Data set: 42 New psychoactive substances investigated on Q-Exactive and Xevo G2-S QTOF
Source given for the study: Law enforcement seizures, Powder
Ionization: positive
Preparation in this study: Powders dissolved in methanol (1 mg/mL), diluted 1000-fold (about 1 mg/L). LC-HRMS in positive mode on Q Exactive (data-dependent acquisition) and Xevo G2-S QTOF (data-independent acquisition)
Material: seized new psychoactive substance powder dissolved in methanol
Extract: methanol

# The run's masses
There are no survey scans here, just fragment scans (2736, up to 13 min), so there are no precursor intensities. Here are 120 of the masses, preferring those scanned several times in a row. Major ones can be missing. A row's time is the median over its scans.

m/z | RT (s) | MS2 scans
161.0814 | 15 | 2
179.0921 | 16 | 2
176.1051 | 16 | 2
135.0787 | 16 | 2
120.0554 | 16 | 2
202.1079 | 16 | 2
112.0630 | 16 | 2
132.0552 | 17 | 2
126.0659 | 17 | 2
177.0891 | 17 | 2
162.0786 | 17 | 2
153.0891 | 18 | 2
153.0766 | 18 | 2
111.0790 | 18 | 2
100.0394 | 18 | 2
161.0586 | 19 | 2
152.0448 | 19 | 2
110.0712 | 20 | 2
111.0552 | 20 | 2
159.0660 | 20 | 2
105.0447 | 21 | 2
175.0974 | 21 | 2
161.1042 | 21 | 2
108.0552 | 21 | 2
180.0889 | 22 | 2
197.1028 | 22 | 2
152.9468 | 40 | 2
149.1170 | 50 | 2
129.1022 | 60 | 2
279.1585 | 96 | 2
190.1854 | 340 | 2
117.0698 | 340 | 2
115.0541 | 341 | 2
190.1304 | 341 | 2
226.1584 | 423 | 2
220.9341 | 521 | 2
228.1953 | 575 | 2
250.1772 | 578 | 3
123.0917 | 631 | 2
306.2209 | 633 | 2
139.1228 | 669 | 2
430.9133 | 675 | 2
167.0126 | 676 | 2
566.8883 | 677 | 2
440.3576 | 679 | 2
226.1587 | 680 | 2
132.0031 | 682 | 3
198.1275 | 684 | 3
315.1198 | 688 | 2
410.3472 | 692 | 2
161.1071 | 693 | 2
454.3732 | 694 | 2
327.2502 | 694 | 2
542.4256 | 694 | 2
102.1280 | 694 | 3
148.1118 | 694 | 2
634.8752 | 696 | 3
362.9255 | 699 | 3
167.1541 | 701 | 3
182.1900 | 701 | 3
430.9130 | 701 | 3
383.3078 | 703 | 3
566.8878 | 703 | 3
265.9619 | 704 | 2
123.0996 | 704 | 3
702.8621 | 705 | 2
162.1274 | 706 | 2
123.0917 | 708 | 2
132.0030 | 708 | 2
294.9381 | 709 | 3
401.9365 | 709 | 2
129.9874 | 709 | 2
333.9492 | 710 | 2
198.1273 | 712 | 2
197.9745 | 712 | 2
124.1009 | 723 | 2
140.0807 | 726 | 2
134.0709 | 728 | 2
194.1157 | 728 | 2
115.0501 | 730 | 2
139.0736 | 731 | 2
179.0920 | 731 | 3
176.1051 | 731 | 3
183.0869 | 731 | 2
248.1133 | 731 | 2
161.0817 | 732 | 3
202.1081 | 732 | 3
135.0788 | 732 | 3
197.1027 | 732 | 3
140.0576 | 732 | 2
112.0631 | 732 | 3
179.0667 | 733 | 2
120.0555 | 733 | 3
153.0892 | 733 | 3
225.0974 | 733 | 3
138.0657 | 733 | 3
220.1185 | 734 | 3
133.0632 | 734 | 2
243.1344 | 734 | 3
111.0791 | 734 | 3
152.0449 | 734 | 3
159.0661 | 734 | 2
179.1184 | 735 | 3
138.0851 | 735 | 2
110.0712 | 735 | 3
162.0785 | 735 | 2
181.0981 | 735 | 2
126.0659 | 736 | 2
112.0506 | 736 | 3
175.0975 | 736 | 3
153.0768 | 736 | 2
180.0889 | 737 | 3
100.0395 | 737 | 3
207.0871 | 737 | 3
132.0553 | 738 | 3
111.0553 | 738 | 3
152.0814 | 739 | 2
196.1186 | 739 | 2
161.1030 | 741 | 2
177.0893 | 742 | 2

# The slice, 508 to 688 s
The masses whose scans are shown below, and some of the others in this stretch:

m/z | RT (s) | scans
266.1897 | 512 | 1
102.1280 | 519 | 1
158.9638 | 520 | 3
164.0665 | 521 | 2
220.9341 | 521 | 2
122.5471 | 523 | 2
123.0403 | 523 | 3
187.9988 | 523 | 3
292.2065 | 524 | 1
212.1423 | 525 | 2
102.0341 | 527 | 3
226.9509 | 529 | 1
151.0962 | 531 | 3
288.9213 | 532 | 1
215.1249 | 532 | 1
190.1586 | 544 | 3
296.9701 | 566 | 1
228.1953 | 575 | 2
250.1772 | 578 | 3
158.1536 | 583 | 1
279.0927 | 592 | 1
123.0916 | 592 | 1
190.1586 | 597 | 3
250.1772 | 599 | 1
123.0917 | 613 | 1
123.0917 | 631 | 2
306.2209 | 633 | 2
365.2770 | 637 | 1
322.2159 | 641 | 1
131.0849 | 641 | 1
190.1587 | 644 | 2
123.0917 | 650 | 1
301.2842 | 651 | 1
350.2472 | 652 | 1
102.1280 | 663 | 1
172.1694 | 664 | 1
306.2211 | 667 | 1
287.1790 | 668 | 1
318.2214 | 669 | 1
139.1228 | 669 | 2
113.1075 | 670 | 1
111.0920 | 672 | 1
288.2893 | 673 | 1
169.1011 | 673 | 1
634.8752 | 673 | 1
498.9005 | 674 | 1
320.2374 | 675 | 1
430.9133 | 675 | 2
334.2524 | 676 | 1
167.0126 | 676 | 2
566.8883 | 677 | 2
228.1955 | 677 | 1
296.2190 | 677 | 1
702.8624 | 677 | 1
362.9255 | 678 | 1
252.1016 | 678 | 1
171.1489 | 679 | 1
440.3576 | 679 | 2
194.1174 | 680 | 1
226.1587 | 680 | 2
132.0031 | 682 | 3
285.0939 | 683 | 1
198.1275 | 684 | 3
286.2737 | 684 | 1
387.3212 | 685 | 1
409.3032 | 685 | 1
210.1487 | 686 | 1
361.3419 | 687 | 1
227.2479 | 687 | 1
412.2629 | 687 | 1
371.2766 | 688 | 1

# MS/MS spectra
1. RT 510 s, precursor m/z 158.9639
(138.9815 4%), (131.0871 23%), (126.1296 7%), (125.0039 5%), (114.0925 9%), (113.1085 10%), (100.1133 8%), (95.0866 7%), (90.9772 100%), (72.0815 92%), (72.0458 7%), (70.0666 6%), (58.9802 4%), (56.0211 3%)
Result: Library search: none. No confident formula.

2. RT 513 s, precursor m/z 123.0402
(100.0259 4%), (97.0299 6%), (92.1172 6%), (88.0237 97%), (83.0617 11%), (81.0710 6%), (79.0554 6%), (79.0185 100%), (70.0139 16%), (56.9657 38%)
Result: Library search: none. No confident formula.

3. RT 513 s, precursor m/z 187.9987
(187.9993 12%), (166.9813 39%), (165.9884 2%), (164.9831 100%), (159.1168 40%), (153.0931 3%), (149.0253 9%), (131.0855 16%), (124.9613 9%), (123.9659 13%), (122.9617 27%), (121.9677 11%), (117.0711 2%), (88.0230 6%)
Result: Likely inorganic or metal-containing ion. (p = 0.80)

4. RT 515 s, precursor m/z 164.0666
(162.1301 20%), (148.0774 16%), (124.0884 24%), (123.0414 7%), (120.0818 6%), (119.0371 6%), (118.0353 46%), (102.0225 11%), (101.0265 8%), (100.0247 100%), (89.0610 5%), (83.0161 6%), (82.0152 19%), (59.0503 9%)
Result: Likely magnesium adduct ion: MgC6H10N3O+. This scan alone may not settle the call. (p = 0.85)

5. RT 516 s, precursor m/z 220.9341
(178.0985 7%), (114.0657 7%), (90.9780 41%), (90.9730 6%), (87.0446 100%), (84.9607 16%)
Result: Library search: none. No confident formula.

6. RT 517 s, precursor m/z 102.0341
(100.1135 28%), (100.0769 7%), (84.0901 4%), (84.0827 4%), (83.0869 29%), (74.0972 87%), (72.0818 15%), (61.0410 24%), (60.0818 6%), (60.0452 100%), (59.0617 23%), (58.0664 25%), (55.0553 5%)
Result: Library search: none. No confident formula.

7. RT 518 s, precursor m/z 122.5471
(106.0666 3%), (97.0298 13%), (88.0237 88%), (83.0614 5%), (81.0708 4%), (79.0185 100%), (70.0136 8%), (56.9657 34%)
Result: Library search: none. No confident formula.

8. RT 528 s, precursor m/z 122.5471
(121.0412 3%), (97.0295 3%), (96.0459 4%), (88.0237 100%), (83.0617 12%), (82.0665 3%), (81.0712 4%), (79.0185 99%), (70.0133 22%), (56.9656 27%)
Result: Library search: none. No confident formula.

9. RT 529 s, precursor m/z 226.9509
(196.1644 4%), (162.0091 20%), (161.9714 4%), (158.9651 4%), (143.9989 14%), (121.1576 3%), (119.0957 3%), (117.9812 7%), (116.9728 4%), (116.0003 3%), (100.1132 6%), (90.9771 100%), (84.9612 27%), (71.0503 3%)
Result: Likely salt cluster ion. (p = 0.80)

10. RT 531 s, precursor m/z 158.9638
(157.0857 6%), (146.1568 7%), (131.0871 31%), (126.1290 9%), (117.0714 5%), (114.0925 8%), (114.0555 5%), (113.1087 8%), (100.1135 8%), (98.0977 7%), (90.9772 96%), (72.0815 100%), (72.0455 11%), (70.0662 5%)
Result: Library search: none. No confident formula.

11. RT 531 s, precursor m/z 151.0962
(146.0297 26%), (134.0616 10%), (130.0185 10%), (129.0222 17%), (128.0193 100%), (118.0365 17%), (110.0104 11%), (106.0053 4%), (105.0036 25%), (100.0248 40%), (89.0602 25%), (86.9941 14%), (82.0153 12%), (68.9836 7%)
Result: Composition C6H15O4+; not identified further. Much of the strong signal is not assigned to this ion.

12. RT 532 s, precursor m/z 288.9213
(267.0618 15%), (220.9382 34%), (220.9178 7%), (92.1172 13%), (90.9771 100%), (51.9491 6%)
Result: Likely inorganic or metal-containing ion. (p = 0.80)

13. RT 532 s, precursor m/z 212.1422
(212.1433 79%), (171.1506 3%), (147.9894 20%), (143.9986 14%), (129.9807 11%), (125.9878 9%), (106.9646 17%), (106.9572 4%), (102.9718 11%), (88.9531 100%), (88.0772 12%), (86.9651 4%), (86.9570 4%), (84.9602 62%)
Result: Ion formula probably C13H19NNa+. Another ion of the same compound would help confirm this. Much of the strong signal is not assigned to this ion.

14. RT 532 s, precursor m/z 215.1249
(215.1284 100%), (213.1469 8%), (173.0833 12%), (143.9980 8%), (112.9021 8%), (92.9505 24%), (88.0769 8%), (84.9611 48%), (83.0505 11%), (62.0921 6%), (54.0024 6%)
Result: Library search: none. No confident formula.

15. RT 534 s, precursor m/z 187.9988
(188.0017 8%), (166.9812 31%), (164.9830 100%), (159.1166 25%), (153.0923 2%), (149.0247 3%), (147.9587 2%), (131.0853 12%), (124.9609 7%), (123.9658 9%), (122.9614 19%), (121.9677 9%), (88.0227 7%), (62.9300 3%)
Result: Likely inorganic or metal-containing ion. (p = 0.80)

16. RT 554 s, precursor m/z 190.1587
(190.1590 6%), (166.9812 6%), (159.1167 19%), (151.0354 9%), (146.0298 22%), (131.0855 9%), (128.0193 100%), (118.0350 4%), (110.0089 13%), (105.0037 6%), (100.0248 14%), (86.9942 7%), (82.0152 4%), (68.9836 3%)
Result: Composition C13H20N+; not identified further. Much of the strong signal is not assigned to this ion.

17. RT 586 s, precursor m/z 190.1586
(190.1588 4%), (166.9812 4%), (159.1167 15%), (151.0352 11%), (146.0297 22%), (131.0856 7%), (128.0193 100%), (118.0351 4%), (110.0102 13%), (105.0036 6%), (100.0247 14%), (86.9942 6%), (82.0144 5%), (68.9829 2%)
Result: Composition C13H20N+; not identified further. Much of the strong signal is not assigned to this ion.

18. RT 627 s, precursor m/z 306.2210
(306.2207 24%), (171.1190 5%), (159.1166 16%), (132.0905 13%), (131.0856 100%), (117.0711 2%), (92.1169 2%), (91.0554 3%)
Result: Ion formula probably C22H28N+. (p = 0.69).
Peaks:
306.2207 C22H28N+ precursor
171.1190 C13H15+ (C9H13N lost)
159.1166 C12H15+ (C10H13N lost)
131.0856 C10H11+ (C12H17N lost)

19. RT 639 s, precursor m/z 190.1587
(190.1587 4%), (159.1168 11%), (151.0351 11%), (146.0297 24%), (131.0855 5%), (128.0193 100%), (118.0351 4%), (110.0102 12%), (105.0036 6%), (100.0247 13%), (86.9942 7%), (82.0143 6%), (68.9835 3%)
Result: Composition C13H20N+; not identified further. Much of the strong signal is not assigned to this ion.

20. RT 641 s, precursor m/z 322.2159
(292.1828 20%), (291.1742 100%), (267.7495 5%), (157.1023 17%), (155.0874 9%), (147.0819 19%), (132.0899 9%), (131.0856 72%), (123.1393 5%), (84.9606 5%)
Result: Best formula C22H27NO as [M+H]+; not identified further.
Peaks:
291.1742 C21H23O+ (CH5N lost)
157.1023 C12H13+ (C10H15NO lost)
155.0874 C12H11+ (C10H17NO lost)
147.0819 C10H11O+ (C12H17N lost)
131.0856 C10H11+ (C12H17NO lost)

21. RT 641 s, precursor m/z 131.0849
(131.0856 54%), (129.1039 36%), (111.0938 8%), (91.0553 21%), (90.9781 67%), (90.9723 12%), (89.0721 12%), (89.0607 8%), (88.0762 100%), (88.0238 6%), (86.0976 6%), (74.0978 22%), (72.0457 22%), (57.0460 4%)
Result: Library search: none. No confident formula. By mass alone: 91.0553 C7H7+.

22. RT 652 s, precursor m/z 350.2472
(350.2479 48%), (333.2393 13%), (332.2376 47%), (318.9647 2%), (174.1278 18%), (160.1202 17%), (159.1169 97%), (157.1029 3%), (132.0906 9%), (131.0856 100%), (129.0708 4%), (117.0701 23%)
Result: C24H32NO+; most likely C24H31NO as [M+H]+. No structure assigned. (p = 0.92).
Peaks:
350.2479 C24H32NO+ precursor
332.2376 C24H30N+ (H2O lost)
174.1278 C12H16N+ (C12H16O lost)
159.1169 C12H15+ (C12H17NO lost)
131.0856 C10H11+
117.0701 C9H9+

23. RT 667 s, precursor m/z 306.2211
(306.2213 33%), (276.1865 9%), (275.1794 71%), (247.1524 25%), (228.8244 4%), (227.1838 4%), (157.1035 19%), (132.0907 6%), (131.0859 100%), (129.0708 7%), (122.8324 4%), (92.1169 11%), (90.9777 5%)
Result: Ion formula probably C22H28N+. (p = 0.68).
Peaks:
306.2213 C22H28N+ precursor
275.1794 C21H23+ (CH5N lost)
131.0859 C10H11+ (C12H17N lost)
129.0708 C10H9+ (C12H19N lost)

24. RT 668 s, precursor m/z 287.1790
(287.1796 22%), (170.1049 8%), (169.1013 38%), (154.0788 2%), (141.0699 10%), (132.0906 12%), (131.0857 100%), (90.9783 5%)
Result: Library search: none. Ranked ion formulas (unconfirmed): C22H23+, score 0.87; C14H27N2O2S+, score 0.11. Under C22H23+: assigned ions: 169.1013 C13H13+, 141.0699 C11H9+, 131.0857 C10H11+.

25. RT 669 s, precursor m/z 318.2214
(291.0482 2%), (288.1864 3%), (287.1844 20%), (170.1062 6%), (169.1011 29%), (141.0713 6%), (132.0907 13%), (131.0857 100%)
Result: Ion formula probably C23H28N+. (p = 0.65).
Peaks:
169.1011 C13H13+ (C10H15N lost)
141.0713 C11H9+ (C12H19N lost)
131.0857 C10H11+ (C13H17N lost)

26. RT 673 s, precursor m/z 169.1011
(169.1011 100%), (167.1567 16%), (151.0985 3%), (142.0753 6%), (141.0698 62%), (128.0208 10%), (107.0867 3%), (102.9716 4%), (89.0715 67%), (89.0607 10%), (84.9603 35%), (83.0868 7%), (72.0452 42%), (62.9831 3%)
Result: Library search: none. No confident formula. Neutral losses: C2H4 to 141.0698.

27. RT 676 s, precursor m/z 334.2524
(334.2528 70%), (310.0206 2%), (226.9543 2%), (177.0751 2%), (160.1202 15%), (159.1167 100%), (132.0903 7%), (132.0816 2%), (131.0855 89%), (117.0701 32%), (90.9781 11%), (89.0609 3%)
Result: Ion formula probably C24H32N+. (p = 0.75).
Peaks:
334.2528 C24H32N+ precursor
159.1167 C12H15+ (C12H17N lost)
131.0855 C10H11+
117.0701 C9H9+

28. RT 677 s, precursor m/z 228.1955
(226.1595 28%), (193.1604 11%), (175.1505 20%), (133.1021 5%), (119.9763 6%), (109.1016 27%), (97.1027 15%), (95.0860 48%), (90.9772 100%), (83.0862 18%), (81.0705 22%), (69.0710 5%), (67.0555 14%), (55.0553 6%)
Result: Composition C13H26NO2+; not identified further. (p = 1.00).
Peaks:
193.1604 C13H21O+ (H2O + NH3 lost)
133.1021 C10H13+
109.1016 C8H13+ (C5H13NO2 lost)
97.1027 C7H13+ (C6H13NO2 lost)
95.0860 C7H11+ (C6H15NO2 lost)
83.0862 C6H11+ (C7H15NO2 lost)
81.0705 C6H9+ (C7H17NO2 lost)
69.0710 C5H9+ (C8H17NO2 lost)
67.0555 C5H7+ (C8H19NO2 lost)
55.0553 C4H7+ (C9H19NO2 lost)

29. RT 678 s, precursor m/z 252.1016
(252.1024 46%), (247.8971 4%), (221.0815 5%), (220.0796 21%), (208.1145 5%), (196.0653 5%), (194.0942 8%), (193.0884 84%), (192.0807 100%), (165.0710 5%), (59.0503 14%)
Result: Tentatively methyl benzo[b][1]benzazepine-11-carboxylate, COC(=O)N1c2ccccc2C=Cc2ccccc21 (C16H13NO2, [M+H]+). (p = 0.60).
Peaks:
252.1024 C16H14NO2+ precursor
208.1145 C15H14N+ (CO2 lost)
192.0807 C14H10N+ (C2H4O2 lost)
165.0710 C13H9+ (C3H5NO2 lost)
59.0503 C3H7O+ (C13H7NO lost)
Structure candidates for C16H13NO2 [M+H]+, most likely first:
methyl benzo[b][1]benzazepine-11-carboxylate, COC(=O)N1c2ccccc2C=Cc2ccccc21 60%
other 40%

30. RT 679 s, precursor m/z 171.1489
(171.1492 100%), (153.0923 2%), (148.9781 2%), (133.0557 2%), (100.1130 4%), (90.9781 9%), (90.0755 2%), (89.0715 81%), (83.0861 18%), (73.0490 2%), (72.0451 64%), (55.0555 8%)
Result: C9H19N2O+; most likely C9H18N2O as [M+H]+. No structure assigned. (p = 0.89).
Peaks:
171.1492 C9H19N2O+ precursor
100.1130 C6H14N+ (C3H5NO lost)
89.0715 C3H9N2O+ (C6H10 lost)
83.0861 C6H11+ (C3H8N2O lost)
72.0451 C3H6NO+ (C6H13N lost)
55.0555 C4H7+ (C5H12N2O lost)
Structure candidates for C9H18N2O [M+H]+, most likely first:
3-Cyclohexyl-1,1-dimethylurea, CN(C)C(=O)NC1CCCCC1 28%
other 72%

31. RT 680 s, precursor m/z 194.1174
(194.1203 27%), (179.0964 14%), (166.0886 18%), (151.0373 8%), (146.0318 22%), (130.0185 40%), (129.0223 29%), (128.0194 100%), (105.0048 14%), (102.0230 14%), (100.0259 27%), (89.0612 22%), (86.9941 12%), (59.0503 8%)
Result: Ion formula probably C11H16NO2+. Much of the strong signal is not assigned to this ion.

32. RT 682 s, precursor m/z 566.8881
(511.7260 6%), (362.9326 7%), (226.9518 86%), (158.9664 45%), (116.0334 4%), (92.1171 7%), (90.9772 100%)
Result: Likely salt cluster ion. (p = 0.80)

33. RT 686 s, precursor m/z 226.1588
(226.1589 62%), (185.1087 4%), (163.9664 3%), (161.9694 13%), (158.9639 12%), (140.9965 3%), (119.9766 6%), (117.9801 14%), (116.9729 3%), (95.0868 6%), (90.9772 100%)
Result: Ion formula probably C16H20N+. Another ion of the same compound would help confirm this. Much of the strong signal is not assigned to this ion.

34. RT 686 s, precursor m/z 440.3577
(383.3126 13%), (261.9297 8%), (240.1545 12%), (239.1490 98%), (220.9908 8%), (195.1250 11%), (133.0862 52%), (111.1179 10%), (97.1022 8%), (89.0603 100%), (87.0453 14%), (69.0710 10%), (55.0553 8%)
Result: C22H50NO7+; most likely C22H46O7 as [M+NH4]+. No structure assigned. (p = 0.94).
Peaks:
239.1490 C10H23O6+
195.1250 C8H19O5+
133.0862 C6H13O3+
111.1179 C8H15+
97.1022 C7H13+
89.0603 C4H9O2+
87.0453 C4H7O2+
69.0710 C5H9+
55.0553 C4H7+
Structure candidates for C22H46O7 [M+NH4]+, most likely first:
OCCCCCCCCCCCCOCCOCCOCCOCCOCCO 21%
CCCCCCCCCCC(O)COCCOCCOCCOCCOCCO 5%
other 74%

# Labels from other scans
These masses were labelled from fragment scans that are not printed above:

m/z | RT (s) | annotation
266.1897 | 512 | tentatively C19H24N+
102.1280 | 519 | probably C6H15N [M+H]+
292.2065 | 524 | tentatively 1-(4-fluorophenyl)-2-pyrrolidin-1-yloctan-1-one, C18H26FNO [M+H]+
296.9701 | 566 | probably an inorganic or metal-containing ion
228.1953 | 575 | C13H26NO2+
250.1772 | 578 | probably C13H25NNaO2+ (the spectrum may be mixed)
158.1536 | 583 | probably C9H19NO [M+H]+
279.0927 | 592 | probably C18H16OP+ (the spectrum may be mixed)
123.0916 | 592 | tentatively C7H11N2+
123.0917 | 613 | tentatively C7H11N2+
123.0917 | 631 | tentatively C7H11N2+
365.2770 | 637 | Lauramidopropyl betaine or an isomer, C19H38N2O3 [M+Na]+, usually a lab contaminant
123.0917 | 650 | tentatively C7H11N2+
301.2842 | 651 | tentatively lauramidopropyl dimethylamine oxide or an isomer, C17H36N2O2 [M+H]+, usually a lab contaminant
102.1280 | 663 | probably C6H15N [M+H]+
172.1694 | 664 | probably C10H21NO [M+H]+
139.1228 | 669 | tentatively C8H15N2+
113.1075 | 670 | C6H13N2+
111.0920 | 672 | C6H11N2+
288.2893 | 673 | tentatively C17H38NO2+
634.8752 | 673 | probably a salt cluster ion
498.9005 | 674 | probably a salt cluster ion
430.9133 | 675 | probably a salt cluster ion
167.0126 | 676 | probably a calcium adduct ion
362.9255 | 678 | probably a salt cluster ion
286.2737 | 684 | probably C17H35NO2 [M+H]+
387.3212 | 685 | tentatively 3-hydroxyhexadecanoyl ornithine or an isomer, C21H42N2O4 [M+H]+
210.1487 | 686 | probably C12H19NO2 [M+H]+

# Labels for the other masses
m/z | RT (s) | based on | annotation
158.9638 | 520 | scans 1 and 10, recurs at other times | not assigned (perhaps background, or a peak's tail)
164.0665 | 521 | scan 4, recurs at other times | probably a magnesium adduct ion (perhaps background, or a peak's tail)
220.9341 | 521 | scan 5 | not assigned
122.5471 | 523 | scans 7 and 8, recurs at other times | not assigned (perhaps background, or a peak's tail)
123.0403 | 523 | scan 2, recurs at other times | not assigned (perhaps background, or a peak's tail)
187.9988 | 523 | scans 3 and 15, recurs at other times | probably an inorganic or metal-containing ion (perhaps background, or a peak's tail)
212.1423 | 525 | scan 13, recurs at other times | tentatively C13H19NNa+ (the spectrum may be mixed) (perhaps background, or a peak's tail)
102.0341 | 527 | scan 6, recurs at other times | not assigned (perhaps background, or a peak's tail)
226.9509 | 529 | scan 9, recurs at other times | probably a salt cluster ion (perhaps background, or a peak's tail)
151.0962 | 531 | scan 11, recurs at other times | probably C6H15O4+ (the spectrum may be mixed) (perhaps background, or a peak's tail)
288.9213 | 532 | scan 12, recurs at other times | probably an inorganic or metal-containing ion (perhaps background, or a peak's tail)
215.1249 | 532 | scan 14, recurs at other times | not assigned (perhaps background, or a peak's tail)
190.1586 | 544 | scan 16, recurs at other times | probably C13H20N+ (the spectrum may be mixed) (perhaps background, or a peak's tail)
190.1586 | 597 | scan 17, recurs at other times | probably C13H20N+ (the spectrum may be mixed) (perhaps background, or a peak's tail)
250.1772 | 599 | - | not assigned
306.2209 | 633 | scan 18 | tentatively C22H28N+
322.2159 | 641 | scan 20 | probably C22H27NO [M+H]+
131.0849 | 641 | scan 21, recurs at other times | not assigned (perhaps background, or a peak's tail)
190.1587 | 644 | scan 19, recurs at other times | probably C13H20N+ (the spectrum may be mixed) (perhaps background, or a peak's tail)
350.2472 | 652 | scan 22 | probably C24H31NO [M+H]+
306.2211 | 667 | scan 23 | tentatively C22H28N+
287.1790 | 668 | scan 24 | not assigned
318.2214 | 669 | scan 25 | tentatively C23H28N+
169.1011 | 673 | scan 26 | not assigned
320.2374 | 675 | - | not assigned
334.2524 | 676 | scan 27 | tentatively C24H32N+
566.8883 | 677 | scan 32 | probably a salt cluster ion
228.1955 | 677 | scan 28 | C13H26NO2+
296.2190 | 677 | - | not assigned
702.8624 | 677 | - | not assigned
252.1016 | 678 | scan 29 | tentatively methyl benzo[b][1]benzazepine-11-carboxylate, C16H13NO2 [M+H]+
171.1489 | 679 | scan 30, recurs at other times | probably C9H18N2O [M+H]+ (perhaps background, or a peak's tail)
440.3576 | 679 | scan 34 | probably C22H46O7 [M+NH4]+
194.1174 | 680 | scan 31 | tentatively C11H16NO2+ (the spectrum may be mixed)
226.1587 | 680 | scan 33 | tentatively C16H20N+ (the spectrum may be mixed)
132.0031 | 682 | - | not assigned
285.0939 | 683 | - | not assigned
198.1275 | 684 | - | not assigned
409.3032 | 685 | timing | probably [M+Na]+ of the molecule that gives 387.3212 (tentatively 3-hydroxyhexadecanoyl ornithine or an isomer)
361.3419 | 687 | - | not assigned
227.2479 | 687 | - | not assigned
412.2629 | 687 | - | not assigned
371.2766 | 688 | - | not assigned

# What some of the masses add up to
- At 685 s, 2 masses probably come from one molecule, tentatively 3-hydroxyhexadecanoyl ornithine or an isomer (C21H42N2O4): 387.3212 [M+H]+ and 409.3032 [M+Na]+.